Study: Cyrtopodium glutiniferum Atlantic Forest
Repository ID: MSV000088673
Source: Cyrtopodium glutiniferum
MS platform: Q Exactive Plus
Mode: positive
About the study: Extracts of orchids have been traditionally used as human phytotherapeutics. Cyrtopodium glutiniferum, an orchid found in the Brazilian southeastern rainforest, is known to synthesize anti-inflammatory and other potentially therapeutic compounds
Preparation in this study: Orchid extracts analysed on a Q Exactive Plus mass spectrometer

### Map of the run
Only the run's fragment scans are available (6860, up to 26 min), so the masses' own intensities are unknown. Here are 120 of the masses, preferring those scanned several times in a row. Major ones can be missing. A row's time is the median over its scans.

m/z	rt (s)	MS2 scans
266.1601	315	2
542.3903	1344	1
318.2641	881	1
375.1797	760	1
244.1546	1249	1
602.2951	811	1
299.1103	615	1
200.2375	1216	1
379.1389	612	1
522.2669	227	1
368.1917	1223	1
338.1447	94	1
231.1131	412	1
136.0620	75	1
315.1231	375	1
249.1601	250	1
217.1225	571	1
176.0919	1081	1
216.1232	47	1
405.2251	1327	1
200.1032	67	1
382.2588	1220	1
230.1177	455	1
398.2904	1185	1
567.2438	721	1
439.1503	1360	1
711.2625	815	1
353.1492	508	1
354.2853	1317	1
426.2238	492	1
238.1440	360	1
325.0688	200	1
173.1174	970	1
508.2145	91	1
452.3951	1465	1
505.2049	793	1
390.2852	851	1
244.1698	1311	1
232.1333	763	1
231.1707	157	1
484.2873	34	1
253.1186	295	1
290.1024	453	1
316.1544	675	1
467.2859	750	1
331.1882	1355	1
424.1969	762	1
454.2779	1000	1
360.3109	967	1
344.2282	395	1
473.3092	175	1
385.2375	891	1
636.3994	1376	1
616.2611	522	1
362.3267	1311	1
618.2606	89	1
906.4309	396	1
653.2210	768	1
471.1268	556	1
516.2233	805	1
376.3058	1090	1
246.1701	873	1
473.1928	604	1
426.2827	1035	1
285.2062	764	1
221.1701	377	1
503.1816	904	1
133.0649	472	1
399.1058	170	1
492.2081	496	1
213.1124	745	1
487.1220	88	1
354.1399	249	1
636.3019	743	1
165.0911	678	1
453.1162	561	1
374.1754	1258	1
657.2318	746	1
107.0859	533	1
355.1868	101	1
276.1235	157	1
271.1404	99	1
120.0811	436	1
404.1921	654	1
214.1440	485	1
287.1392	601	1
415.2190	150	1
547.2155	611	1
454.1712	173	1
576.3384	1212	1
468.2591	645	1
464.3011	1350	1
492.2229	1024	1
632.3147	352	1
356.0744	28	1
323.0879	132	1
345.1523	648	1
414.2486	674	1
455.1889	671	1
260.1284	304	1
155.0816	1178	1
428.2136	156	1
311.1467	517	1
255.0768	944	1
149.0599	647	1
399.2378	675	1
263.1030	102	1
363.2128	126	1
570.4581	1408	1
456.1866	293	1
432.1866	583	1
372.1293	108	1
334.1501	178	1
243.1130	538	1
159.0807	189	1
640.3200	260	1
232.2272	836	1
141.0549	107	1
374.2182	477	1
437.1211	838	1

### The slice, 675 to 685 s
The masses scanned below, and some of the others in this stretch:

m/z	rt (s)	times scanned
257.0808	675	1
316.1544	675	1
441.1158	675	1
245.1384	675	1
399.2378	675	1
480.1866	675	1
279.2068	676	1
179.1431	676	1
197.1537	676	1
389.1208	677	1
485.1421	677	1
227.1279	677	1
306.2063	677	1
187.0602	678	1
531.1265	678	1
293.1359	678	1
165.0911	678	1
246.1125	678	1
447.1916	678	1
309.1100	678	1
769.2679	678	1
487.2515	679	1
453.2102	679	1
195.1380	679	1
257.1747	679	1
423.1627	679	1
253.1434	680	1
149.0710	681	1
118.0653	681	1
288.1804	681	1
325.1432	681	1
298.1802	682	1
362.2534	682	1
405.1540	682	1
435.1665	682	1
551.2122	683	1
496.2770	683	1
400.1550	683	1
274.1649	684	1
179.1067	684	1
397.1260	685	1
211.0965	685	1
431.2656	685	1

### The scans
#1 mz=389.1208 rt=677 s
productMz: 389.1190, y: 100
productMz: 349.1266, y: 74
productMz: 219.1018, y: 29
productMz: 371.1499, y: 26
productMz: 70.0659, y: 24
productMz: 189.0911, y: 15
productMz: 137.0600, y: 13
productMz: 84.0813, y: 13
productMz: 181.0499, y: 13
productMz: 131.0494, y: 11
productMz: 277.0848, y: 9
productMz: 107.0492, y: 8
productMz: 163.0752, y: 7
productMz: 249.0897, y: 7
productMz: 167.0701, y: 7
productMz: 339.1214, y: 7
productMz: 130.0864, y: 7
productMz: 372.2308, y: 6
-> By mass alone: 131.0494 C9H7O+, 130.0864 C6H12NO2+, 107.0492 C7H7O+, 84.0813 C5H10N+, 70.0659 C4H8N+. Possible markers: 84.0813 (lysine or pipecolate immonium), 70.0659 (proline immonium).

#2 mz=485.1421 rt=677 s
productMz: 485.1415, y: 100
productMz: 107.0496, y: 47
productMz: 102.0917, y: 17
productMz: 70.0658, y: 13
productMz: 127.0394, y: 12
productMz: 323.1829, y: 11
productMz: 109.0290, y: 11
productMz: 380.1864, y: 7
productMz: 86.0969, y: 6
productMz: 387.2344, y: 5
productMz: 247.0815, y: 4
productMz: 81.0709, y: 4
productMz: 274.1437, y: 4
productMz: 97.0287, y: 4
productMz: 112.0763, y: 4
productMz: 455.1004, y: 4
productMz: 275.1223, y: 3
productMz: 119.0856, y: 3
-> By mass alone: 127.0394 C6H7O3+, 119.0856 C9H11+, 112.0763 C6H10NO+, 109.0290 C6H5O2+, 107.0496 C7H7O+, 102.0917 C5H12NO+, 97.0287 C5H5O2+, 86.0969 C5H12N+, 70.0658 C4H8N+. Possible markers: 70.0658 (proline immonium).

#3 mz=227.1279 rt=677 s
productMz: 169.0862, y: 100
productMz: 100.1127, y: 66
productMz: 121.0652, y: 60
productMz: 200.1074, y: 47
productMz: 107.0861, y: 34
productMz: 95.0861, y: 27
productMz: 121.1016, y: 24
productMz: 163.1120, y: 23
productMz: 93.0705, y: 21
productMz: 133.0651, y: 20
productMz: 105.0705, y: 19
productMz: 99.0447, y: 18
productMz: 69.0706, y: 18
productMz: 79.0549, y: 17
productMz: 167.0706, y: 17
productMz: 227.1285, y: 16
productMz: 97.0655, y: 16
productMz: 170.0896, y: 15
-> Likely formula C12H18O4 ([M+H]+, ion C12H19O4+). Confidence 0.90.
Peak assignments:
- 69.0706 C5H9+
- 79.0549 C6H7+
- 93.0705 C7H9+
- 95.0861 C7H11+
- 97.0655 C6H9O+
- 99.0447 C5H7O2+
- 105.0705 C8H9+
- 107.0861 C8H11+
- 121.0652 C8H9O+
- 121.1016 C9H13+
- 133.0651 C9H9O+
- 163.1120 C11H15O+
- 167.0706 C9H11O3+
- 169.0862 C9H13O3+
- 227.1285 C12H19O4+ (precursor)

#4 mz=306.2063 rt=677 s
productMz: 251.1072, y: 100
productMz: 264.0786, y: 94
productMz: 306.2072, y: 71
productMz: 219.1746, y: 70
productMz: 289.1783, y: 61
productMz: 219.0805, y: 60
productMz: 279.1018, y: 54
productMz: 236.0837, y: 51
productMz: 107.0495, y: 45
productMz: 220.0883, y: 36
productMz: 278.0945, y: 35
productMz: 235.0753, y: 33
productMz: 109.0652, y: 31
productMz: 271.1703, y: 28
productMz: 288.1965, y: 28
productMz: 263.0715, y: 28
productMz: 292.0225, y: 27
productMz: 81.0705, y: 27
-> The ion is C18H28NO3+.

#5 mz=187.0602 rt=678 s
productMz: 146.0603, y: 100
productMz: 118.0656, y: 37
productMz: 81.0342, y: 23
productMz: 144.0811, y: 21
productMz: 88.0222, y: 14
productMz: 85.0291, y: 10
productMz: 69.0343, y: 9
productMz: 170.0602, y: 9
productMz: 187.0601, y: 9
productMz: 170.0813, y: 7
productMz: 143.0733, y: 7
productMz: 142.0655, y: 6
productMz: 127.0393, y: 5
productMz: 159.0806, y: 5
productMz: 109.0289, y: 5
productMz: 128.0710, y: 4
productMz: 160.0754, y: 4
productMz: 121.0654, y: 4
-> The ion is C8H11O5+. A better scan would help confirm this. Some main peaks are unassigned, so the spectrum may be mixed.

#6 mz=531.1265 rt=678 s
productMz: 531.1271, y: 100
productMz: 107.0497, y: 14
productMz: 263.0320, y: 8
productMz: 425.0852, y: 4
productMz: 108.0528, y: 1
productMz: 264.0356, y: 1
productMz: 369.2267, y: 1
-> By mass alone: 107.0497 C7H7O+. Tentative formulas, best first: C23H28ClO12+ 0.13.

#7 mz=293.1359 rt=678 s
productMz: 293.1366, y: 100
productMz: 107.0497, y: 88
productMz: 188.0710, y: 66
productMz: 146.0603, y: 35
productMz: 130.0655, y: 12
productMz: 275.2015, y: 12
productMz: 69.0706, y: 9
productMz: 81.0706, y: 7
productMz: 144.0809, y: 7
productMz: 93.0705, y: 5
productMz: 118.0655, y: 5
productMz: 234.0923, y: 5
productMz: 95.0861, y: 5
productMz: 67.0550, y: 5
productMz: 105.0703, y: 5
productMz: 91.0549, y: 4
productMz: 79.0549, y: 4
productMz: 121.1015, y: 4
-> Tentative composition C14H22NaO5+. A better scan would help confirm this.

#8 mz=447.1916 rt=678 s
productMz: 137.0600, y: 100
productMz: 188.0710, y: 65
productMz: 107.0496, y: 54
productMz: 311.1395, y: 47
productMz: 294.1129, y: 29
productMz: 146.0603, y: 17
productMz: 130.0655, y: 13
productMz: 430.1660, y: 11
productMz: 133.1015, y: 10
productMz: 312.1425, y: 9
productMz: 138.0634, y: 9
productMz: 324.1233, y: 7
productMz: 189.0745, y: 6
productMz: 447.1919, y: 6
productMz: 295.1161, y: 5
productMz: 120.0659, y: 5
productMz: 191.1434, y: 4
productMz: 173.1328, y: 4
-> Likely formula C26H26N2O5 ([M+H]+, ion C26H27N2O5+). Confidence 0.97.
Peak assignments:
- 107.0496 C7H7O+
- 120.0659 C4H10NO3+
- 130.0655 C9H8N+
- 133.1015 C10H13+
- 137.0600 C8H9O2+
- 146.0603 C9H8NO+
- 173.1328 C13H17+
- 188.0710 C11H10NO2+
- 191.1434 C13H19O+
- 294.1129 C18H16NO3+
- 311.1395 C18H19N2O3+
- 430.1660 C26H24NO5+
- 447.1919 C26H27N2O5+ (precursor)

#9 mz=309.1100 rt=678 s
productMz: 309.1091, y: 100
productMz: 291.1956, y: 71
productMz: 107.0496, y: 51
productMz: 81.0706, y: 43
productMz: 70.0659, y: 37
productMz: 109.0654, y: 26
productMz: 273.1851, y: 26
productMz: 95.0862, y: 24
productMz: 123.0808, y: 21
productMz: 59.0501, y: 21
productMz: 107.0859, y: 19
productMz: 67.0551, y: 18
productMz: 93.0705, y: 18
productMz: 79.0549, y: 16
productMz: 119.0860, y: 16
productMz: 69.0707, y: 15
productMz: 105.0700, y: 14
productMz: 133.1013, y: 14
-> By mass alone: 133.1013 C10H13+, 123.0808 C8H11O+, 119.0860 C9H11+, 109.0654 C7H9O+, 107.0859 C8H11+, 107.0496 C7H7O+, 105.0700 C8H9+, 95.0862 C7H11+, 93.0705 C7H9+, 81.0706 C6H9+, 79.0549 C6H7+, 70.0659 C4H8N+. Possible markers: 70.0659 (proline immonium).

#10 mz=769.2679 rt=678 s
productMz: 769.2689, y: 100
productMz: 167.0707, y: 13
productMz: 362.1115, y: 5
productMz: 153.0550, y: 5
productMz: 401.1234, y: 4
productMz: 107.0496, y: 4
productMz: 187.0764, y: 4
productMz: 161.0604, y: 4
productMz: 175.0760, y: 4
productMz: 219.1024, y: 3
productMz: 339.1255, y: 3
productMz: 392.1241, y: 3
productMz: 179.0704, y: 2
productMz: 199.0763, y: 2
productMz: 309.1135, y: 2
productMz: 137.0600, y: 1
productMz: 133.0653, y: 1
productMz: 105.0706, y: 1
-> Likely formula C37H46O16 ([M+Na]+, ion C37H46NaO16+). This ion alone may not settle the call. Confidence 0.87.
Peak assignments:
- 105.0706 C8H9+
- 107.0496 C7H7O+
- 133.0653 C9H9O+
- 137.0600 C8H9O2+
- 153.0550 C8H9O3+
- 161.0604 C10H9O2+
- 167.0707 C9H11O3+
- 175.0760 C11H11O2+
- 179.0704 C10H11O3+
- 187.0764 C12H11O2+
- 199.0763 C13H11O2+
- 219.1024 C13H15O3+
- 309.1135 C19H17O4+
- 392.1241 C21H21NaO6+•
- 401.1234 C19H22NaO8+
- 769.2689 C37H46NaO16+ (precursor)

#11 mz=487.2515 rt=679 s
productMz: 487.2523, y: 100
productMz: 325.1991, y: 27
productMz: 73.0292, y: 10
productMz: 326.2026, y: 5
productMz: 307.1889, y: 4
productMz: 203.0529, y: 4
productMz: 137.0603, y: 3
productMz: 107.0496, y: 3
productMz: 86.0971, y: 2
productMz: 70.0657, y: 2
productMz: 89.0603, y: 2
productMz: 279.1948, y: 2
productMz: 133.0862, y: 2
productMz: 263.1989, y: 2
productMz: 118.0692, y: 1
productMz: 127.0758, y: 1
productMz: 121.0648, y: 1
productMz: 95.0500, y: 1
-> Likely formula C22H40O10 ([M+Na]+, ion C22H40NaO10+). Confidence 0.88.
Peak assignments:
- 73.0292 C3H5O2+
- 89.0603 C4H9O2+
- 107.0496 C7H7O+
- 121.0648 C8H9O+
- 127.0758 C7H11O2+
- 133.0862 C6H13O3+
- 137.0603 C8H9O2+
- 203.0529 C6H12NaO6+
- 263.1989 C15H28NaO2+
- 279.1948 C15H28NaO3+
- 307.1889 C16H28NaO4+
- 325.1991 C16H30NaO5+
- 487.2523 C22H40NaO10+ (precursor)

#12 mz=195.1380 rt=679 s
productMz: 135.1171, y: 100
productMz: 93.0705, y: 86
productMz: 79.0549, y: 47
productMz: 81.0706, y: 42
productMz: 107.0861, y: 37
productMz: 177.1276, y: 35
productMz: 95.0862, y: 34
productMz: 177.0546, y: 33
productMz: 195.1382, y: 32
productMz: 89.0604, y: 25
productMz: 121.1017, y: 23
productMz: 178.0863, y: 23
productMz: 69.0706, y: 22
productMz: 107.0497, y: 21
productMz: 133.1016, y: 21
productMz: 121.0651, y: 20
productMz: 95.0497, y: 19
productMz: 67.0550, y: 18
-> The ion is C12H19O2+. Confidence 1.00.
Peak assignments:
- 67.0550 C5H7+
- 69.0706 C5H9+
- 79.0549 C6H7+
- 81.0706 C6H9+
- 93.0705 C7H9+
- 95.0497 C6H7O+
- 95.0862 C7H11+
- 107.0497 C7H7O+
- 107.0861 C8H11+
- 121.0651 C8H9O+
- 121.1017 C9H13+
- 133.1016 C10H13+
- 135.1171 C10H15+
- 177.1276 C12H17O+
- 195.1382 C12H19O2+ (precursor)

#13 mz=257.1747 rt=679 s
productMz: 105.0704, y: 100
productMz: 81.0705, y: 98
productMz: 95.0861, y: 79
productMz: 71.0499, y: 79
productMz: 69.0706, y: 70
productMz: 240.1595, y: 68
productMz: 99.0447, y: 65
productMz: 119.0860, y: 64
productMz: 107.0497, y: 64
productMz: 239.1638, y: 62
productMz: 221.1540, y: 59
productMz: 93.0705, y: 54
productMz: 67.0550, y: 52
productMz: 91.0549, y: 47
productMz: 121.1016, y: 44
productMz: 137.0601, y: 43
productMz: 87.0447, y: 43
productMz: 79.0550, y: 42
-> Likely formula C14H24O4 ([M+H]+, ion C14H25O4+). Confidence 0.91.
Peak assignments:
- 67.0550 C5H7+
- 69.0706 C5H9+
- 71.0499 C4H7O+
- 79.0550 C6H7+
- 81.0705 C6H9+
- 87.0447 C4H7O2+
- 91.0549 C7H7+
- 93.0705 C7H9+
- 95.0861 C7H11+
- 99.0447 C5H7O2+
- 105.0704 C8H9+
- 107.0497 C7H7O+
- 119.0860 C9H11+
- 121.1016 C9H13+
- 137.0601 C8H9O2+
- 221.1540 C14H21O2+

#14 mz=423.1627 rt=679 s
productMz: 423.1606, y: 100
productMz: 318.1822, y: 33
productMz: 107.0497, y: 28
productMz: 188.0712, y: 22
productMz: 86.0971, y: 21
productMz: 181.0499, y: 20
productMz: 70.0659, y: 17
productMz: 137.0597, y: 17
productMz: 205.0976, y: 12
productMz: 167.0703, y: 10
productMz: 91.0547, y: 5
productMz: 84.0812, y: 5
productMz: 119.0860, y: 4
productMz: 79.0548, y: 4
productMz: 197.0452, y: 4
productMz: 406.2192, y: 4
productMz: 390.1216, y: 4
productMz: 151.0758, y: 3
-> By mass alone: 119.0860 C9H11+, 107.0497 C7H7O+, 91.0547 C7H7+, 86.0971 C5H12N+, 84.0812 C5H10N+, 79.0548 C6H7+, 70.0659 C4H8N+. Possible markers: 91.0547 (benzyl or tropylium), 86.0971 (leucine or isoleucine immonium), 70.0659 (proline immonium).

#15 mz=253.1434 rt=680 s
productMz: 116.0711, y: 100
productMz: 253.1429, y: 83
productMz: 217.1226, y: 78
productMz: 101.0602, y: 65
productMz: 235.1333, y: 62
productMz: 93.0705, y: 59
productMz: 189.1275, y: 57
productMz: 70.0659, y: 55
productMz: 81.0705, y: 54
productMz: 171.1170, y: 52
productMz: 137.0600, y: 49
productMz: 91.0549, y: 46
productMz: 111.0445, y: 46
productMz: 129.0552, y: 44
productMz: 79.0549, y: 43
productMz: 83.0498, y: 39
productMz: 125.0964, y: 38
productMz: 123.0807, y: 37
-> Precursor loses H2O to 235.1333, 2 H2O to 217.1226, CH2O2 + H2O to 189.1275. By mass alone: 129.0552 C6H9O3+, 125.0964 C8H13O+, 123.0807 C8H11O+, 116.0711 C5H10NO2+, 111.0445 C6H7O2+, 101.0602 C5H9O2+, 93.0705 C7H9+, 91.0549 C7H7+, 83.0498 C5H7O+, 81.0705 C6H9+, 79.0549 C6H7+, 70.0659 C4H8N+. Possible markers: 91.0549 (benzyl or tropylium), 70.0659 (proline immonium).

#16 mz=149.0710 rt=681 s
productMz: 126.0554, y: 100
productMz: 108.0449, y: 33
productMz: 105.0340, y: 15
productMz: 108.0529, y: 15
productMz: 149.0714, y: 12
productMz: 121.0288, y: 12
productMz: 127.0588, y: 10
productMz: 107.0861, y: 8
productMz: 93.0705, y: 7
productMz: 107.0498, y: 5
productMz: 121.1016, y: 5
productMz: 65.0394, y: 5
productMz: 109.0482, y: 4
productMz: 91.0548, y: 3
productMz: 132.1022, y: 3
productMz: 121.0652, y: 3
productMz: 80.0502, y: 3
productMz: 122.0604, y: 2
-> Tentative composition C8H9N2O+. Some main peaks are unassigned, so the spectrum may be mixed.

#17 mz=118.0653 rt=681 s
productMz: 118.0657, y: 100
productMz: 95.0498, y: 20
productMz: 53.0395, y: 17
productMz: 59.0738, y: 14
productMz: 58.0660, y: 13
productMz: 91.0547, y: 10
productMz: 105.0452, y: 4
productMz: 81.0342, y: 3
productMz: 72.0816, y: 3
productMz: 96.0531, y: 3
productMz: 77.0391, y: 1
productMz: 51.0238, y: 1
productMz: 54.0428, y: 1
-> The ion is C8H8N+.

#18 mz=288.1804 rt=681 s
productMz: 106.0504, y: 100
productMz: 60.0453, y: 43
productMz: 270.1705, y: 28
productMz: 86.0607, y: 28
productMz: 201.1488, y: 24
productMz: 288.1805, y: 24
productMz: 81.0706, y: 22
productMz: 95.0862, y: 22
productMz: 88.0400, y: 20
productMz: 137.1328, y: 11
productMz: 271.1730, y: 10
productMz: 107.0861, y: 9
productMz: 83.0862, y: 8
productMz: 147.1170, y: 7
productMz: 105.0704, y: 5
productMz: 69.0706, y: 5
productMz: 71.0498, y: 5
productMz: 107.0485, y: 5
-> Likely formula C14H25NO5 ([M+H]+, ion C14H26NO5+). Confidence 0.82.
Peak assignments:
- 60.0453 C2H6NO+
- 69.0706 C5H9+
- 71.0498 C4H7O+
- 81.0706 C6H9+
- 83.0862 C6H11+
- 86.0607 C4H8NO+
- 88.0400 C3H6NO2+
- 95.0862 C7H11+
- 105.0704 C8H9+
- 106.0504 C3H8NO3+
- 107.0861 C8H11+
- 137.1328 C10H17+
- 147.1170 C11H15+
- 201.1488 C11H21O3+
- 270.1705 C14H24NO4+
- 288.1805 C14H26NO5+ (precursor)

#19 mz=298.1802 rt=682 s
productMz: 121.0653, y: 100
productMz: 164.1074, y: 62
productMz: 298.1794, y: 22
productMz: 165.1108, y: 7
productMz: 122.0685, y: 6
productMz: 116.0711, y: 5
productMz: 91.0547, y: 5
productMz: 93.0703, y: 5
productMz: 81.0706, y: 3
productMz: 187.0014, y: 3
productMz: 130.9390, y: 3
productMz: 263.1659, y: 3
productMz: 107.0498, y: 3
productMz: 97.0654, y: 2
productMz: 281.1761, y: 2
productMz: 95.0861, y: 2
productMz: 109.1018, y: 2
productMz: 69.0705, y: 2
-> Tentative formulas, best first: C19H24NO2+ 0.72. If right, neutral C19H23NO2, [M+H]+. If C19H24NO2+: fragment formulas: 164.1074 C10H14NO+, 121.0653 C8H9O+, 116.0711 C5H10NO2+, 93.0703 C7H9+, 91.0547 C7H7+.

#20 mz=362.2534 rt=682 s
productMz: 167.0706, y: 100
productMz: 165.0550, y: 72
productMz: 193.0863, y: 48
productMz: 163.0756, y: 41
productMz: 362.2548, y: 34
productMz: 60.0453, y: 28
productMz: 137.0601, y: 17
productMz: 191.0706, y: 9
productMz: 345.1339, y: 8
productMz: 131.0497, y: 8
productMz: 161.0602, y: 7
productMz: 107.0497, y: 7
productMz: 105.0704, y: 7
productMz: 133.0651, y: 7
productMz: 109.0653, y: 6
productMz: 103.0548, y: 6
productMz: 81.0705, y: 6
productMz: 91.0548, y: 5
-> Tentative composition C18H36NO6+. A better scan would help confirm this. Confidence 0.72.
Peak assignments:
- 60.0453 C2H6NO+
- 81.0705 C6H9+
- 91.0548 C7H7+
- 103.0548 C8H7+
- 105.0704 C8H9+
- 107.0497 C7H7O+
- 109.0653 C7H9O+
- 131.0497 C9H7O+
- 133.0651 C9H9O+
- 137.0601 C8H9O2+
- 161.0602 C10H9O2+
- 163.0756 C10H11O2+
- 165.0550 C9H9O3+
- 167.0706 C9H11O3+
- 191.0706 C11H11O3+
- 193.0863 C11H13O3+
- 362.2548 C18H36NO6+ (precursor)

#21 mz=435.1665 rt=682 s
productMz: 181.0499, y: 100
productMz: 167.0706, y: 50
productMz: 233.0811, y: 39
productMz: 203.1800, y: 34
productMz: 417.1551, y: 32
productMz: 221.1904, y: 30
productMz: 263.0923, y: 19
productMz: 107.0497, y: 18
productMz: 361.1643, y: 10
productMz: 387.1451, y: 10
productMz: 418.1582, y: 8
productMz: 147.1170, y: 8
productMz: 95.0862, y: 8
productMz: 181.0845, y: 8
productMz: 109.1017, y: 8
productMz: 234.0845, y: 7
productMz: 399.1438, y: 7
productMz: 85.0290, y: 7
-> Likely formula C22H26O9 ([M+H]+, ion C22H27O9+). A better scan would help confirm this. Confidence 0.77.
Peak assignments:
- 85.0290 C4H5O2+
- 95.0862 C7H11+
- 107.0497 C7H7O+
- 109.1017 C8H13+
- 147.1170 C11H15+
- 167.0706 C9H11O3+
- 181.0499 C9H9O4+
- 203.1800 C15H23+
- 233.0811 C13H13O4+
- 263.0923 C14H15O5+
- 387.1451 C21H23O7+
- 417.1551 C22H25O8+
Possible structures for C22H26O9 [M+H]+ (probability):
- 32% Ciwujiatone, COc1cc(C(=O)C2COC(c3cc(OC)c(O)c(OC)c3)C2CO)cc(OC)c1O
- 68% other

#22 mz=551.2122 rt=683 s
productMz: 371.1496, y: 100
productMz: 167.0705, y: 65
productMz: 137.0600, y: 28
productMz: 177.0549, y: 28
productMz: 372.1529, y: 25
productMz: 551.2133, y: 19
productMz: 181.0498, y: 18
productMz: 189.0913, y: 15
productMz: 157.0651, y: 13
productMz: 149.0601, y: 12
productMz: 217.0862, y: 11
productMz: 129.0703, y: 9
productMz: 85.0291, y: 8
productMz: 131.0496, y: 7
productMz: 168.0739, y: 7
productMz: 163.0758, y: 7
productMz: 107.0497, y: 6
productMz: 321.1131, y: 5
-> Likely formula C27H34O12 ([M+H]+, ion C27H35O12+). Confidence 0.83.
Peak assignments:
- 85.0291 C4H5O2+
- 107.0497 C7H7O+
- 129.0703 C10H9+
- 131.0496 C9H7O+
- 137.0600 C8H9O2+
- 149.0601 C9H9O2+
- 157.0651 C11H9O+
- 163.0758 C10H11O2+
- 167.0705 C9H11O3+
- 177.0549 C10H9O3+
- 181.0498 C9H9O4+
- 189.0913 C12H13O2+
- 217.0862 C13H13O3+
- 371.1496 C21H23O6+
- 551.2133 C27H35O12+ (precursor)
Possible structures for C27H34O12 [M+H]+ (probability):
- 6% COc1cc(CC2COC(=O)C2Cc2cc(OC)c(O)c(OC)c2)ccc1OC1OC(CO)C(O)C(O)C1O (in silico)
- 4% COc1cc(CC2COC(=O)C2Cc2cc(OC)c(OC3OC(CO)C(O)C(O)C3O)c(OC)c2)ccc1O (in silico)
- 90% other

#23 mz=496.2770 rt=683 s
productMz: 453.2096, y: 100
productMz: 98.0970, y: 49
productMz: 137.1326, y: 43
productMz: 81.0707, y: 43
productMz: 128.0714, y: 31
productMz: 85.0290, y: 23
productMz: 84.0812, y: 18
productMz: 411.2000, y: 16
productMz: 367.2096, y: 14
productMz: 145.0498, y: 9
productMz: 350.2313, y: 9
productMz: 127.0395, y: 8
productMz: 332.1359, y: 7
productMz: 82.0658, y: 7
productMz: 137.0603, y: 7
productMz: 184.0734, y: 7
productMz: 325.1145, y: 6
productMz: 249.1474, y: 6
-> Tentative composition C22H42NO11+. A better scan would help confirm this. Confidence 0.74.
Peak assignments:
- 81.0707 C6H9+
- 85.0290 C4H5O2+
- 127.0395 C6H7O3+
- 137.0603 C8H9O2+
- 137.1326 C10H17+
- 145.0498 C6H9O4+
- 325.1145 C12H21O10+

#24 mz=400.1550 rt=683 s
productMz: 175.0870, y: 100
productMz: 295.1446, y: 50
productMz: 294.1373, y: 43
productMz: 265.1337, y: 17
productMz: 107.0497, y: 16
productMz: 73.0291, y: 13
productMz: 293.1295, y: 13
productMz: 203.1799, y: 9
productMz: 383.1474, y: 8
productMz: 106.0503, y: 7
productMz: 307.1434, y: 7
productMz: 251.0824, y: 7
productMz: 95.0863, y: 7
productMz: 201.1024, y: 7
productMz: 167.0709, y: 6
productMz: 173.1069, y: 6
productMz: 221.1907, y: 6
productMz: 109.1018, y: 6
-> By mass alone: 109.1018 C8H13+, 107.0497 C7H7O+, 106.0503 C3H8NO3+, 95.0863 C7H11+, 73.0291 C3H5O2+.

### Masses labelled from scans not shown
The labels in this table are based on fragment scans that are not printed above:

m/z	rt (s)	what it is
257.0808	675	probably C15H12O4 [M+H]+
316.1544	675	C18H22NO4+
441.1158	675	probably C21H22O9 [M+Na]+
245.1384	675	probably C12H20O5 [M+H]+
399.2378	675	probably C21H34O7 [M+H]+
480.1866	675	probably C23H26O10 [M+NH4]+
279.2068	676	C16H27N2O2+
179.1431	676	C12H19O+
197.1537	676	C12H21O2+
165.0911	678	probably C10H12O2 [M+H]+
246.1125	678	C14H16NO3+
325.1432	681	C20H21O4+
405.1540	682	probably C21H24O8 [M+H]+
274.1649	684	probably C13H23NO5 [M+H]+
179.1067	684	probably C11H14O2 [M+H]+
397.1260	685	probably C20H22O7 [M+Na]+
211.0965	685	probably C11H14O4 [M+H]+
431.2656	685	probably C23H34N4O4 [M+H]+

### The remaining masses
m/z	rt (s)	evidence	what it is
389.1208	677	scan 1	unassigned
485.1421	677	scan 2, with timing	probably [M+Na]+ of the molecule that gives 480.1866 (C23H26O10)
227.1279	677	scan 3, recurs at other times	probably C12H18O4 [M+H]+ (perhaps background, or a peak's tail)
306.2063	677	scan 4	probably C18H28NO3+
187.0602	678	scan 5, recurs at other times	probably C8H11O5+ (the spectrum may be mixed) (perhaps background, or a peak's tail)
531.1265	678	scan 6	unassigned
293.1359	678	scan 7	tentatively C14H22NaO5+
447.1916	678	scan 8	probably C26H26N2O5 [M+H]+
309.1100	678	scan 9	unassigned
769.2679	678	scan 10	probably C37H46O16 [M+Na]+
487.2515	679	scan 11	probably C22H40O10 [M+Na]+
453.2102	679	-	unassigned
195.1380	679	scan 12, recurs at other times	C12H19O2+ (perhaps background, or a peak's tail)
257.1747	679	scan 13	probably C14H24O4 [M+H]+
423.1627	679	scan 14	unassigned
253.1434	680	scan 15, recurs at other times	unassigned (perhaps background, or a peak's tail)
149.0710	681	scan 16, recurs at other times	tentatively C8H9N2O+ (the spectrum may be mixed) (perhaps background, or a peak's tail)
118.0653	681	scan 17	probably C8H8N+
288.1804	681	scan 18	probably C14H25NO5 [M+H]+
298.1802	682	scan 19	unassigned
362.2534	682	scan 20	tentatively C18H36NO6+
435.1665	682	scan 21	probably C22H26O9 [M+H]+
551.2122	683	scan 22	probably C27H34O12 [M+H]+
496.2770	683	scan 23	tentatively C22H42NO11+
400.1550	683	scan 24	unassigned

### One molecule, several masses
- At 675 s, 2 masses probably come from one molecule, C23H26O10: 480.1866 [M+NH4]+ and 485.1421 [M+Na]+.